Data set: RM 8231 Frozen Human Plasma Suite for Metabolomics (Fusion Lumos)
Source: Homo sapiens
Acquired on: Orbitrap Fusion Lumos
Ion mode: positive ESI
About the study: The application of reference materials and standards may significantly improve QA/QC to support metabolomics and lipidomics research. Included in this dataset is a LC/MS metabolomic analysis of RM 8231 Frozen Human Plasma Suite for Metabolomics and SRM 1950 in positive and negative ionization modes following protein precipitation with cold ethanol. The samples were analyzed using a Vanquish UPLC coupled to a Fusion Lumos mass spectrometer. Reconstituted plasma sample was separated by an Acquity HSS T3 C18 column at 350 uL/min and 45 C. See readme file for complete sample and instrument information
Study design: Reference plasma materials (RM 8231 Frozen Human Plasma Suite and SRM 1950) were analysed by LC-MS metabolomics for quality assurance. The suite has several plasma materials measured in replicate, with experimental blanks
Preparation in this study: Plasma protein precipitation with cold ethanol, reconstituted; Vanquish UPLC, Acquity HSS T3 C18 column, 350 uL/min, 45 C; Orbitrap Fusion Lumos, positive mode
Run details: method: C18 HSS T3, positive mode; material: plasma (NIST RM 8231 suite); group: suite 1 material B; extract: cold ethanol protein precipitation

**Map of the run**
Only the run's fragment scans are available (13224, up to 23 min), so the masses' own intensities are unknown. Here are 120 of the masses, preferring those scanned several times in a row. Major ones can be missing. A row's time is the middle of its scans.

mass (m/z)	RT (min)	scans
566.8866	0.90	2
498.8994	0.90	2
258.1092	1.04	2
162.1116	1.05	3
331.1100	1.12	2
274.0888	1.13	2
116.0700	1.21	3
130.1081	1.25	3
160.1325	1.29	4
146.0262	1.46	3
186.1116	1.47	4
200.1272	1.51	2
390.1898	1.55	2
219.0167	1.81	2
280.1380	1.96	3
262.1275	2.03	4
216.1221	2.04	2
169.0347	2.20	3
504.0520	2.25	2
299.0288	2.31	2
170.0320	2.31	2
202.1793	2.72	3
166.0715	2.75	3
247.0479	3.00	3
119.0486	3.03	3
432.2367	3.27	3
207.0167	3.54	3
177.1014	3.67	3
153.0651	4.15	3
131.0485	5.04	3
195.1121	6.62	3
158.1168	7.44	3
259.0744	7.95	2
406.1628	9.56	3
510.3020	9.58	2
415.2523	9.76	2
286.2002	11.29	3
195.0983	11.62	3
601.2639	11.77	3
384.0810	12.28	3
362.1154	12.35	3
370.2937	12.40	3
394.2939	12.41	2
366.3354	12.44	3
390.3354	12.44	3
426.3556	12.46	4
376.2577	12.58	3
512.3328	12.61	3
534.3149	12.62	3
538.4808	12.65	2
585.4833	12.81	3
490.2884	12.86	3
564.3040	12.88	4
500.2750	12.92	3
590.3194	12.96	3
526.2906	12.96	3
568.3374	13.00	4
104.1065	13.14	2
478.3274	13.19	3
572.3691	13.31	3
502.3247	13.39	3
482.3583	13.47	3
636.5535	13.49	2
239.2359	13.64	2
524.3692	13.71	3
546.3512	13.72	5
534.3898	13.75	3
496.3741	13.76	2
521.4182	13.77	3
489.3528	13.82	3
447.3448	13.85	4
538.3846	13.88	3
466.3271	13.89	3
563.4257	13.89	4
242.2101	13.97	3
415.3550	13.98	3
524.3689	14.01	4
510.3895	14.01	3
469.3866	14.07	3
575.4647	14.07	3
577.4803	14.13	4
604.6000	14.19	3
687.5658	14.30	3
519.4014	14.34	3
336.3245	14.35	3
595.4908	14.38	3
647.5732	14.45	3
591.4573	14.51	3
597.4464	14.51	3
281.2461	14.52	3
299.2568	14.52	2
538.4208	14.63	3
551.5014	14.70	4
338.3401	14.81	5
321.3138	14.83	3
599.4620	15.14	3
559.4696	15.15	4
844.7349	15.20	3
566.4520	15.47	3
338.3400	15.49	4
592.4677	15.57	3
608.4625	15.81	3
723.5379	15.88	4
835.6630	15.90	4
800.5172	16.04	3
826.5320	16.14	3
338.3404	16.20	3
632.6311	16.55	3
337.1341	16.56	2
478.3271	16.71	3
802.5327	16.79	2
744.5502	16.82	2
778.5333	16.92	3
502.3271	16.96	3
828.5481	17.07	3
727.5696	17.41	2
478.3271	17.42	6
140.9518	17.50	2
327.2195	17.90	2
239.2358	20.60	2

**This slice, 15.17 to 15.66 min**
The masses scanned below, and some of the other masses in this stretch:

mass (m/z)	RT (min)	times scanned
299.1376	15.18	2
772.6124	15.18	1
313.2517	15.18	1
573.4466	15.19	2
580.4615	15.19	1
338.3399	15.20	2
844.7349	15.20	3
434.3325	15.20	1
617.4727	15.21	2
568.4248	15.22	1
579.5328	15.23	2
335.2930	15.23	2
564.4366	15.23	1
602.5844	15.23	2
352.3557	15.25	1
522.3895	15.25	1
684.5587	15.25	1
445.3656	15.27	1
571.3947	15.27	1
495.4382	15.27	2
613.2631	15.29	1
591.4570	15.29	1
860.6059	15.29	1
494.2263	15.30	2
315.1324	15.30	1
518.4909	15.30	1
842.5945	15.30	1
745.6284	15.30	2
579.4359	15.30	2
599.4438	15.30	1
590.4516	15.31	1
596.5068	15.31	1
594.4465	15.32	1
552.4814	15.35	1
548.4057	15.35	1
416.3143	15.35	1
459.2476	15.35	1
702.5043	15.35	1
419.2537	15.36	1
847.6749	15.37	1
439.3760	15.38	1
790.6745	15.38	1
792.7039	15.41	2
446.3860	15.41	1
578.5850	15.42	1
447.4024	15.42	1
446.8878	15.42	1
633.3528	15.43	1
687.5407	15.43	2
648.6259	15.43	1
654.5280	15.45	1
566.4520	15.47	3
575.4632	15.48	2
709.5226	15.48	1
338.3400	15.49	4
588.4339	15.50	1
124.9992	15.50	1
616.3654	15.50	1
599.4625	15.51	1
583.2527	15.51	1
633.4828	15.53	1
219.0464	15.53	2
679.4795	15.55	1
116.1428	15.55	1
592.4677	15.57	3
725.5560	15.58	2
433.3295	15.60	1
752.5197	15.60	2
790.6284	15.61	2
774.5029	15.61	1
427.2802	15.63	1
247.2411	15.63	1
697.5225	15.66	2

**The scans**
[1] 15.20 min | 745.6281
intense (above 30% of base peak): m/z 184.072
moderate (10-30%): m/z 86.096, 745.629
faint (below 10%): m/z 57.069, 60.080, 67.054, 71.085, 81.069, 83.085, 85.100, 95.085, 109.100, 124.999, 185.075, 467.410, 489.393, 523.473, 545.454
By mass alone: 95.085 C7H11+, 86.096 C5H12N+, 71.085 C5H11+, 57.069 C4H9+. No confident formula. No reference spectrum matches.

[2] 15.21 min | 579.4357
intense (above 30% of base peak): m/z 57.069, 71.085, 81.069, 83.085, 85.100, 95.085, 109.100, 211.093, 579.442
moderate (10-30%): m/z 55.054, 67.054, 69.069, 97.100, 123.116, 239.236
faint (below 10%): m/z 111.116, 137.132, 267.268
Composition C36H60NaO4+; not identified further. Another ion of the same compound would help confirm this. Estimated probability 0.98.
Peak assignments:
- 55.054 = C4H7+
- 57.069 = C4H9+
- 67.054 = C5H7+
- 69.069 = C5H9+
- 71.085 = C5H11+
- 81.069 = C6H9+
- 83.085 = C6H11+
- 85.100 = C6H13+
- 95.085 = C7H11+
- 97.100 = C7H13+
- 109.100 = C8H13+
- 111.116 = C8H15+
- 123.116 = C9H15+
- 137.132 = C10H17+
- 211.093 = C9H16NaO4+
- 239.236 = C16H31O+

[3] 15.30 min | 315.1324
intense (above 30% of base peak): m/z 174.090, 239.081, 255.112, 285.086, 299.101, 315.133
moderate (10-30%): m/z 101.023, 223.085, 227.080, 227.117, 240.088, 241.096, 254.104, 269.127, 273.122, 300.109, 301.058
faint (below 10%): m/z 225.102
C17H19N2O4+; most likely C17H18N2O4 as [M+H]+. No structure assigned. Estimated probability 0.94.
Peak assignments:
- 101.023 = C4H5O3+
- 174.090 = C11H12NO+ (C6H7NO3 lost)
- 223.085 = C14H11N2O+ (C3H8O3 lost)
- 227.080 = C13H11N2O2+ (C4H8O2 lost)
- 227.117 = C14H15N2O+ (C3H4O3 lost)
- 239.081 = C14H11N2O2+ (C3H8O2 lost)
- 240.088 = C14H12N2O2+•
- 241.096 = C14H13N2O2+ (C3H6O2 lost)
- 255.112 = C15H15N2O2+ (C2H4O2 lost)
- 269.127 = C16H17N2O2+ (CH2O2 lost)
- 299.101 = C16H15N2O4+ (CH4 lost)
- 300.109 = C16H16N2O4+•
- 315.133 = C17H19N2O4+ (precursor)

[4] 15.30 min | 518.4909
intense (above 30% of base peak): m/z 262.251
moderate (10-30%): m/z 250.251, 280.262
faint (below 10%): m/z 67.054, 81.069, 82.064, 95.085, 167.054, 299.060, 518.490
C34H64NO2+; most likely C34H65NO3 as [M+H-H2O]+. No structure assigned. Estimated probability 0.98.
Peak assignments:
- 250.251 = C17H32N+
- 262.251 = C18H32N+
- 280.262 = C18H34NO+
- 518.490 = C34H64NO2+ (precursor)

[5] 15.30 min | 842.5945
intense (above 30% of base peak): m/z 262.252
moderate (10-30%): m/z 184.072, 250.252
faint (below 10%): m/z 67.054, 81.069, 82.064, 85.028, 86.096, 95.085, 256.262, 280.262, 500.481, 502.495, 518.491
A weak lead: Hex2Cer 34:2;O2, C46H85NO13, [M+H-H2O]+. Estimated probability 0.66.
Peak assignments:
- 250.252 = C17H32N+
- 262.252 = C18H32N+
- 280.262 = C18H34NO+

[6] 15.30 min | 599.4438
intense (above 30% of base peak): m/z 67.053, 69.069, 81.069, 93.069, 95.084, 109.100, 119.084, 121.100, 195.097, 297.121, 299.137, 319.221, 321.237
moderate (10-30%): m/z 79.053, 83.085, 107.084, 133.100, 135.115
By mass alone: 135.115 C10H15+, 133.100 C10H13+, 119.084 C9H11+, 109.100 C8H13+, 107.084 C8H11+, 95.084 C7H11+, 93.069 C7H9+, 83.085 C6H11+, 81.069 C6H9+, 79.053 C6H7+, 69.069 C5H9+, 67.053 C5H7+. No confident formula. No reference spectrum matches.

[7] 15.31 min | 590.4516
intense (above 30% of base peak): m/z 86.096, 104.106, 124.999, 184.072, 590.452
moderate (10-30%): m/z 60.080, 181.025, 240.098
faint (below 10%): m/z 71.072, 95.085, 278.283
Composition C32H65NO6P+; not identified further. Estimated probability 0.98. Class: Glycerophospholipids.
Peak assignments:
- 60.080 = C3H10N+
- 86.096 = C5H12N+
- 104.106 = C5H14NO+
- 124.999 = C2H6O4P+
- 181.025 = C5H10O5P+
- 184.072 = C5H15NO4P+
- 240.098 = C8H19NO5P+
- 590.452 = C32H65NO6P+ (precursor)

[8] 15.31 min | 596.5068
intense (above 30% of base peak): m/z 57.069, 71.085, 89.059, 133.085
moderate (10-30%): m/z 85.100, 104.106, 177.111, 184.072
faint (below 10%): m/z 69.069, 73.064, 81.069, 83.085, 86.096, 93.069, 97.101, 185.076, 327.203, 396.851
Composition C32H70NO8+; not identified further. Estimated probability 0.99. Class: Organooxygen compounds.
Peak assignments:
- 57.069 = C4H9+
- 69.069 = C5H9+
- 71.085 = C5H11+
- 73.064 = C4H9O+
- 81.069 = C6H9+
- 83.085 = C6H11+
- 85.100 = C6H13+
- 93.069 = C7H9+
- 97.101 = C7H13+

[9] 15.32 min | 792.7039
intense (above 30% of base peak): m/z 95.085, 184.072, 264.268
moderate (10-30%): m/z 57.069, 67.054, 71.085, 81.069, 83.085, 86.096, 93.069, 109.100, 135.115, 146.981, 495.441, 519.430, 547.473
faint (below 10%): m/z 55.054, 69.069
By mass alone: 135.115 C10H15+, 109.100 C8H13+, 95.085 C7H11+, 93.069 C7H9+, 86.096 C5H12N+, 83.085 C6H11+, 81.069 C6H9+, 71.085 C5H11+, 69.069 C5H9+, 67.054 C5H7+, 57.069 C4H9+, 55.054 C4H7+. No confident formula. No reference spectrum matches.

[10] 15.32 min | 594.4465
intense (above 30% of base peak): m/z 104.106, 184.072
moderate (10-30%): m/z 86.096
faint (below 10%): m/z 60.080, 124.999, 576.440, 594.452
lysophosphatidylcholine; LPC 23:0; C31H64NO7P; [M+H]+.
Peak assignments:
- 60.080 = C3H10N+
- 86.096 = C5H12N+
- 104.106 = C5H14NO+
- 124.999 = C2H6O4P+
- 184.072 = C5H15NO4P+

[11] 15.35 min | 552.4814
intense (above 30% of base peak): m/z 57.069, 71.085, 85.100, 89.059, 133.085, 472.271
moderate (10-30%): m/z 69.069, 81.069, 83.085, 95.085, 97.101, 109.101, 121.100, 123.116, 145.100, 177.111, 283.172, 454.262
Ion formula probably C30H66NO7+. Estimated probability 0.72.
Chance of each structure for C30H62O7 [M+NH4]+:
- CCCCCCCCCCCCCCCCCCOCCOCCOCCOCCOCCOCCO: 41%
- CCCCCCCCCCCCCCCCCCC(O)COCCOCCOCCOCCOCCO: 4%
- none of these: 55%
Peak assignments:
- 57.069 = C4H9+
- 69.069 = C5H9+
- 71.085 = C5H11+
- 81.069 = C6H9+
- 83.085 = C6H11+
- 85.100 = C6H13+
- 95.085 = C7H11+
- 97.101 = C7H13+
- 109.101 = C8H13+
- 121.100 = C9H13+
- 123.116 = C9H15+
- 145.100 = C11H13+
- 283.172 = C12H27O7+

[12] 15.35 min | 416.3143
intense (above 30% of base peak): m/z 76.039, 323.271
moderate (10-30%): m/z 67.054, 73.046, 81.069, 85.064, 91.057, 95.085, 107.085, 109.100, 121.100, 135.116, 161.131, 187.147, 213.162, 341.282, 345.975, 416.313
Composition C26H42NO3+; not identified further. Estimated probability 1.00.
Peak assignments:
- 67.054 = C5H7+
- 76.039 = C2H6NO2+
- 81.069 = C6H9+
- 85.064 = C5H9O+
- 95.085 = C7H11+
- 107.085 = C8H11+
- 109.100 = C8H13+
- 121.100 = C9H13+
- 135.116 = C10H15+
- 161.131 = C12H17+
- 187.147 = C14H19+
- 213.162 = C16H21+
- 323.271 = C24H35+ (C2H7NO3 lost)
- 341.282 = C24H37O+ (C2H5NO2 lost)
- 416.313 = C26H42NO3+ (precursor)

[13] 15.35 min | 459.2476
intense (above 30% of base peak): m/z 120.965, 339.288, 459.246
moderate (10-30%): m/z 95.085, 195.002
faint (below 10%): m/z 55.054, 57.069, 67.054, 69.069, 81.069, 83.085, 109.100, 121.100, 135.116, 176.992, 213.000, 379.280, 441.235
Composition C21H41NaO7P+; not identified further.

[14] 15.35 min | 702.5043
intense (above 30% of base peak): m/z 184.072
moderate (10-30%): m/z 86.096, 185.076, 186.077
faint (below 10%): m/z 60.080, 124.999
phosphatidylcholine; PC 30:2; C38H72NO8P; [M+H]+.
Peak assignments:
- 86.096 = C5H12N+
- 124.999 = C2H6O4P+
- 184.072 = C5H15NO4P+

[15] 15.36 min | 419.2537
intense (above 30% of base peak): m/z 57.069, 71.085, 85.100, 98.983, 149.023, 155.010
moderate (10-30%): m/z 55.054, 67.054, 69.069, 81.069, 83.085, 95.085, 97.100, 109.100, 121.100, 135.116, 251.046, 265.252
Formula candidates: C21H40O6P+, score 0.56. The first would be C21H39O6P as [M+H]+. Assuming C21H40O6P+: assigned product ions: 155.010 C3H8O5P+, 149.023 C8H5O3+, 135.116 C10H15+, 121.100 C9H13+, 109.100 C8H13+, 98.983 H4O4P+, 97.100 C7H13+, 95.085 C7H11+, 85.100 C6H13+, 83.085 C6H11+, 81.069 C6H9+, 71.085 C5H11+, 69.069 C5H9+, 67.054 C5H7+, 57.069 C4H9+, 55.054 C4H7+. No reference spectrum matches.

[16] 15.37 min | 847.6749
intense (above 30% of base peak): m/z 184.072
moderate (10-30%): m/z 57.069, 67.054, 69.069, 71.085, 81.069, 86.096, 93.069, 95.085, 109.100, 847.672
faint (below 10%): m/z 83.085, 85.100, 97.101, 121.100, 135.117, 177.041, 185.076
By mass alone: 121.100 C9H13+, 109.100 C8H13+, 97.101 C7H13+, 95.085 C7H11+, 93.069 C7H9+, 86.096 C5H12N+, 85.100 C6H13+, 83.085 C6H11+, 81.069 C6H9+, 71.085 C5H11+, 69.069 C5H9+, 67.054 C5H7+, 57.069 C4H9+. No confident formula. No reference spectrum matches.

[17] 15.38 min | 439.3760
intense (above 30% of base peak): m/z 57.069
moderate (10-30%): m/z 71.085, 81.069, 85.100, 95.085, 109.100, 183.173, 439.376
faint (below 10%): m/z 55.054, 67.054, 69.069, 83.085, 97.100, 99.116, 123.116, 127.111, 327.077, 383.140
Composition C27H51O4+; not identified further. Estimated probability 0.98.
Peak assignments:
- 55.054 = C4H7+
- 57.069 = C4H9+
- 67.054 = C5H7+
- 69.069 = C5H9+
- 71.085 = C5H11+
- 81.069 = C6H9+
- 83.085 = C6H11+
- 85.100 = C6H13+
- 95.085 = C7H11+
- 97.100 = C7H13+
- 99.116 = C7H15+
- 109.100 = C8H13+
- 183.173 = C12H23O+
- 439.376 = C27H51O4+ (precursor)

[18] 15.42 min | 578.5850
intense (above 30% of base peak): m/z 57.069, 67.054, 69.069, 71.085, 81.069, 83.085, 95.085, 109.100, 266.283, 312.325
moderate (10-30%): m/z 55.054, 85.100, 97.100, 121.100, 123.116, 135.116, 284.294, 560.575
Composition C38H76NO2+; not identified further. Estimated probability 1.00.
Peak assignments:
- 55.054 = C4H7+
- 57.069 = C4H9+
- 67.054 = C5H7+
- 69.069 = C5H9+
- 71.085 = C5H11+
- 81.069 = C6H9+
- 83.085 = C6H11+
- 85.100 = C6H13+
- 95.085 = C7H11+
- 97.100 = C7H13+
- 109.100 = C8H13+
- 121.100 = C9H13+
- 123.116 = C9H15+
- 135.116 = C10H15+
- 266.283 = C18H36N+

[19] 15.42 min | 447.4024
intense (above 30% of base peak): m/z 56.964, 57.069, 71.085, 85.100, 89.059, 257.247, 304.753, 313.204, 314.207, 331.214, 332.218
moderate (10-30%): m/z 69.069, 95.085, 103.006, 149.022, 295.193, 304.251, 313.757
By mass alone: 95.085 C7H11+, 89.059 C4H9O2+, 85.100 C6H13+, 71.085 C5H11+, 69.069 C5H9+, 57.069 C4H9+. No confident formula. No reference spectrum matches.

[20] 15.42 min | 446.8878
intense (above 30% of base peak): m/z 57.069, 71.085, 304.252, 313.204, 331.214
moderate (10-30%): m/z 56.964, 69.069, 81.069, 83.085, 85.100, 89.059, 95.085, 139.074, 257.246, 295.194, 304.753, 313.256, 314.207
By mass alone: 139.074 C8H11O2+, 95.085 C7H11+, 89.059 C4H9O2+, 85.100 C6H13+, 83.085 C6H11+, 81.069 C6H9+, 71.085 C5H11+, 69.069 C5H9+, 57.069 C4H9+. No confident formula. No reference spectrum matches.

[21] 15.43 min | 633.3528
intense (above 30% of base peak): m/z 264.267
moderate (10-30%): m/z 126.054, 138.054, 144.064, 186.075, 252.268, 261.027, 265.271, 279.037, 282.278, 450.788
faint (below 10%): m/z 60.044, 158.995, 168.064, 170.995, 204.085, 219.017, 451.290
By mass alone: 168.064 C8H10NO3+, 144.064 C6H10NO3+, 138.054 C7H8NO2+, 126.054 C6H8NO2+, 60.044 C2H6NO+. No confident formula. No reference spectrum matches.

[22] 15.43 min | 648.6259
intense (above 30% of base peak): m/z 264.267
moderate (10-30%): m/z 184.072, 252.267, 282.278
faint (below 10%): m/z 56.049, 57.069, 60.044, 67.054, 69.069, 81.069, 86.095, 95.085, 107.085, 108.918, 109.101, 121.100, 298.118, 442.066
[M+H]+ of Cer 18:1;O2/24:1, C42H81NO3 (rule-based lipid annotation).
Peak assignments:
- 56.049 = C3H6N+
- 67.054 = C5H7+
- 81.069 = C6H9+
- 95.085 = C7H11+
- 252.267 = C17H34N+
- 264.267 = C18H34N+
- 282.278 = C18H36NO+

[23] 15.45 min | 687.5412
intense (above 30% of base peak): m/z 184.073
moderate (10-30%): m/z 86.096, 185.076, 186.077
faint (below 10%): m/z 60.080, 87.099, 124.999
Lipid: SM 33:2;O2 (C38H75N2O6P, [M+H]+). Sum composition; the individual chains are not resolved.
Peak assignments:
- 86.096 = C5H12N+
- 124.999 = C2H6O4P+
- 184.073 = C5H15NO4P+

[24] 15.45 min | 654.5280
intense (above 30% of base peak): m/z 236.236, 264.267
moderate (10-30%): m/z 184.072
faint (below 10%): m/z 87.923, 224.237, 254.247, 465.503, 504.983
Ion formula probably C38H72NO7+. Estimated probability 0.82. Class: Sphingolipids.
Peak assignments:
- 236.236 = C16H30N+
- 264.267 = C18H34N+

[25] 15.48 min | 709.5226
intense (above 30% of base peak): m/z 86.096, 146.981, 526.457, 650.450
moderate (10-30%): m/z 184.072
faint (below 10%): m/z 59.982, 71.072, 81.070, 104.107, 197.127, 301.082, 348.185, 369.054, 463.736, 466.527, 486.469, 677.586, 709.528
Elutes with scan 23, and the two masses fit one molecule, C38H75N2O6P, as [M+H]+ there and [M+Na]+ here. So this ion is probably C38H75N2NaO6P+.
Peak assignments:
- 81.070 = C6H9+
- 86.096 = C5H12N+
- 104.107 = C5H14NO+
- 146.981 = C2H5NaO4P+
- 197.127 = C10H17N2O2+
- 526.457 = C35H60NO2+
- 709.528 = C38H75N2NaO6P+ (precursor)

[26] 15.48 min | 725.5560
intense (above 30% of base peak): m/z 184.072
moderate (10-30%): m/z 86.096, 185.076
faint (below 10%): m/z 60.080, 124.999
[M+H]+ of SM 36:4;O2, C41H77N2O6P. Estimated probability 0.90.
Peak assignments:
- 86.096 = C5H12N+
- 124.999 = C2H6O4P+
- 184.072 = C5H15NO4P+

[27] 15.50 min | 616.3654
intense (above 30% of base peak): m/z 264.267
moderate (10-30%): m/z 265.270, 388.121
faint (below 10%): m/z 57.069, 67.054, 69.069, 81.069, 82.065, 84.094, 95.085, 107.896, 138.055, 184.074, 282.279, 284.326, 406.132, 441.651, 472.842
By mass alone: 81.069 C6H9+. Formula candidates: C31H54NO11+, score 0.20. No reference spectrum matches.

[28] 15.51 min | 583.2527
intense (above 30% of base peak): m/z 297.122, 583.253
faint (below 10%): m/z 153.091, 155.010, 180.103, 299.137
Composition C33H35N4O6+; not identified further. Estimated probability 0.91.
Chance of each structure for C33H34N4O6 [M+H]+:
- COc1cn2c(c(Cc3c4n(cc(OC)c3=O)-c3c(ccnc3CC(C)C)C4O)c1=O)C(=O)c1ccnc(CC(C)C)c1-2 (in silico): 6%
- C=CC1=C(C)C(=O)NC1=Cc1[nH]c(Cc2[nH]c3c(c2CCC(=O)O)C(C)C2=C(C=C)C(=O)NC2=C3)c(CCC(=O)O)c1C: 4%
- none of these: 90%
Peak assignments:
- 297.122 = C17H17N2O3+
- 299.137 = C17H19N2O3+
- 583.253 = C33H35N4O6+ (precursor)

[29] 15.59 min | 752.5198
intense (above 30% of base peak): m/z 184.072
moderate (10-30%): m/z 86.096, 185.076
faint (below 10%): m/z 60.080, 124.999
phosphatidylcholine; PC 34:5; C42H74NO8P; [M+H]+.
Peak assignments:
- 86.096 = C5H12N+
- 124.999 = C2H6O4P+
- 184.072 = C5H15NO4P+

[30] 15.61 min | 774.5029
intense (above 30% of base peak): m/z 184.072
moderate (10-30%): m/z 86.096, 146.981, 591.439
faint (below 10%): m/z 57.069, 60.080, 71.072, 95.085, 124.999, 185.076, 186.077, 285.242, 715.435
Elutes with scan 29, and the two masses fit one molecule, C42H74NO8P, as [M+H]+ there and [M+Na]+ here. From this scan alone: C44H73NO8P+; most likely C44H72NO8P as [M+H]+. No structure assigned. Estimated probability 0.95. Class: Glycerophospholipids.
Peak assignments:
- 86.096 = C5H12N+
- 124.999 = C2H6O4P+
- 184.072 = C5H15NO4P+
- 591.439 = C42H57NO+•

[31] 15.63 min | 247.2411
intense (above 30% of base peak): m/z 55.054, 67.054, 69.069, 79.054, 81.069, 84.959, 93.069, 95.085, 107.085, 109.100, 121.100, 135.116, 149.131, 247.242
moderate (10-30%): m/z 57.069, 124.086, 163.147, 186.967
Formula candidates: C18H31+, score 0.83. Assuming C18H31+: assigned product ions: 163.147 C12H19+, 149.131 C11H17+, 135.116 C10H15+, 121.100 C9H13+, 109.100 C8H13+, 107.085 C8H11+, 95.085 C7H11+, 93.069 C7H9+, 81.069 C6H9+, 79.054 C6H7+, 69.069 C5H9+, 67.054 C5H7+, 57.069 C4H9+, 55.054 C4H7+. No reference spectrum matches.

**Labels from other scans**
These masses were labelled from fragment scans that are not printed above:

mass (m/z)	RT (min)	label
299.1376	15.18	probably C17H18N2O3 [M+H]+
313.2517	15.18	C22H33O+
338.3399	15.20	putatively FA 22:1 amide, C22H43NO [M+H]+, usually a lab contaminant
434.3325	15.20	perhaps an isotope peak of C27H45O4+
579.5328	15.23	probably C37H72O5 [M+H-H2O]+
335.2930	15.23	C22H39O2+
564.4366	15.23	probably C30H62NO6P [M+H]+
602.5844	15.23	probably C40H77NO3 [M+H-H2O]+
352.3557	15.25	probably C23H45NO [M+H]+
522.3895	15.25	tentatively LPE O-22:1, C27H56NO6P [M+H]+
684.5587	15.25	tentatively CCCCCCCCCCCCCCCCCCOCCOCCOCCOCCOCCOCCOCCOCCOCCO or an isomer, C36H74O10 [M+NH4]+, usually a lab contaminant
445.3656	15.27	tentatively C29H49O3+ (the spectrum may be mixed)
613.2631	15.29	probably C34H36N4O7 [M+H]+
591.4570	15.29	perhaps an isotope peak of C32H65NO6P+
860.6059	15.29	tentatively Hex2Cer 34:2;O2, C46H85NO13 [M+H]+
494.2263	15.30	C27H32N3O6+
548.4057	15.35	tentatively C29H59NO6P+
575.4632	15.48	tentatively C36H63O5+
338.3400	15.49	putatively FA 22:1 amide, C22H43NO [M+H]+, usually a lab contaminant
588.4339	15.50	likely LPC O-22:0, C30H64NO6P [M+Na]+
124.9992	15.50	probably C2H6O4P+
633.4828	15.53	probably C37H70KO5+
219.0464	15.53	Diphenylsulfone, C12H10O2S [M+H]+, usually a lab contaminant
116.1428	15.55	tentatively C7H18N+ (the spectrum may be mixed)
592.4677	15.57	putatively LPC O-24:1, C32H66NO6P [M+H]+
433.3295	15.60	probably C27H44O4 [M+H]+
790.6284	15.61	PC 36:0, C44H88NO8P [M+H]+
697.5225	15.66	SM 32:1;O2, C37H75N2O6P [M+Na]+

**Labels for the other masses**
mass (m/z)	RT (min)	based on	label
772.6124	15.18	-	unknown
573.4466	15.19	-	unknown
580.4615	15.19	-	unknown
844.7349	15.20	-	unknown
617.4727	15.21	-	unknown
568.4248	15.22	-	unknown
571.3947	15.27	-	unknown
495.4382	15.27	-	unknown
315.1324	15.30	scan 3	probably C17H18N2O4 [M+H]+
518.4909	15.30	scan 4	probably C34H65NO3 [M+H-H2O]+
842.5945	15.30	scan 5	tentatively Hex2Cer 34:2;O2, C46H85NO13 [M+H-H2O]+
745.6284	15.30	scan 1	unknown
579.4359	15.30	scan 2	probably C36H60NaO4+
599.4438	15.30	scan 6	unknown
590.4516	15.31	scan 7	C32H65NO6P+
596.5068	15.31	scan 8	C32H70NO8+
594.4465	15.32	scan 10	LPC 23:0, C31H64NO7P [M+H]+
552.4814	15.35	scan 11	tentatively C30H66NO7+
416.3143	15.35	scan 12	C26H42NO3+
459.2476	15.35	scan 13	probably C21H41NaO7P+
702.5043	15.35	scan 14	PC 30:2, C38H72NO8P [M+H]+
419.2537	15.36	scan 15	unknown
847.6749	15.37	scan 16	unknown
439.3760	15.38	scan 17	C27H51O4+
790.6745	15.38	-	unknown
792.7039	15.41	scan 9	unknown
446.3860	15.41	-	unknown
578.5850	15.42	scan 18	C38H76NO2+
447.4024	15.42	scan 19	unknown
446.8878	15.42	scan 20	unknown
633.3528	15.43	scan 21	unknown
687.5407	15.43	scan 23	SM 33:2;O2, C38H75N2O6P [M+H]+
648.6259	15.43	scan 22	Cer 18:1;O2/24:1, C42H81NO3 [M+H]+
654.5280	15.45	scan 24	tentatively C38H72NO7+
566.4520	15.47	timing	probably [M+H]+ of the molecule that gives 588.4339 (likely LPC O-22:0)
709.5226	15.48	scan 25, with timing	probably [M+Na]+ of the molecule that gives 687.5407 (SM 33:2;O2)
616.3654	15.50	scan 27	unknown
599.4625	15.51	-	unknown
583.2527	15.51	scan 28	C33H35N4O6+
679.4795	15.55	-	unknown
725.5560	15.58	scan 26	SM 36:4;O2, C41H77N2O6P [M+H]+
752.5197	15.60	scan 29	PC 34:5, C42H74NO8P [M+H]+
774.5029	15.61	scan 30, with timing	probably C44H72NO8P [M+H]+, though it may just be [M+Na]+ of the molecule that gives 752.5197 (PC 34:5)
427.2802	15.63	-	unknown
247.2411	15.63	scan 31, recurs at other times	unknown (perhaps background, or a peak's tail)

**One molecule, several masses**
- At 15.43 min, 2 masses probably come from one molecule, SM 33:2;O2 (C38H75N2O6P): 687.5407 [M+H]+ and 709.5226 [M+Na]+.
- At 15.50 min, 2 masses probably come from one molecule, likely LPC O-22:0 (C30H64NO6P): 588.4339 [M+Na]+ and 566.4520 [M+H]+.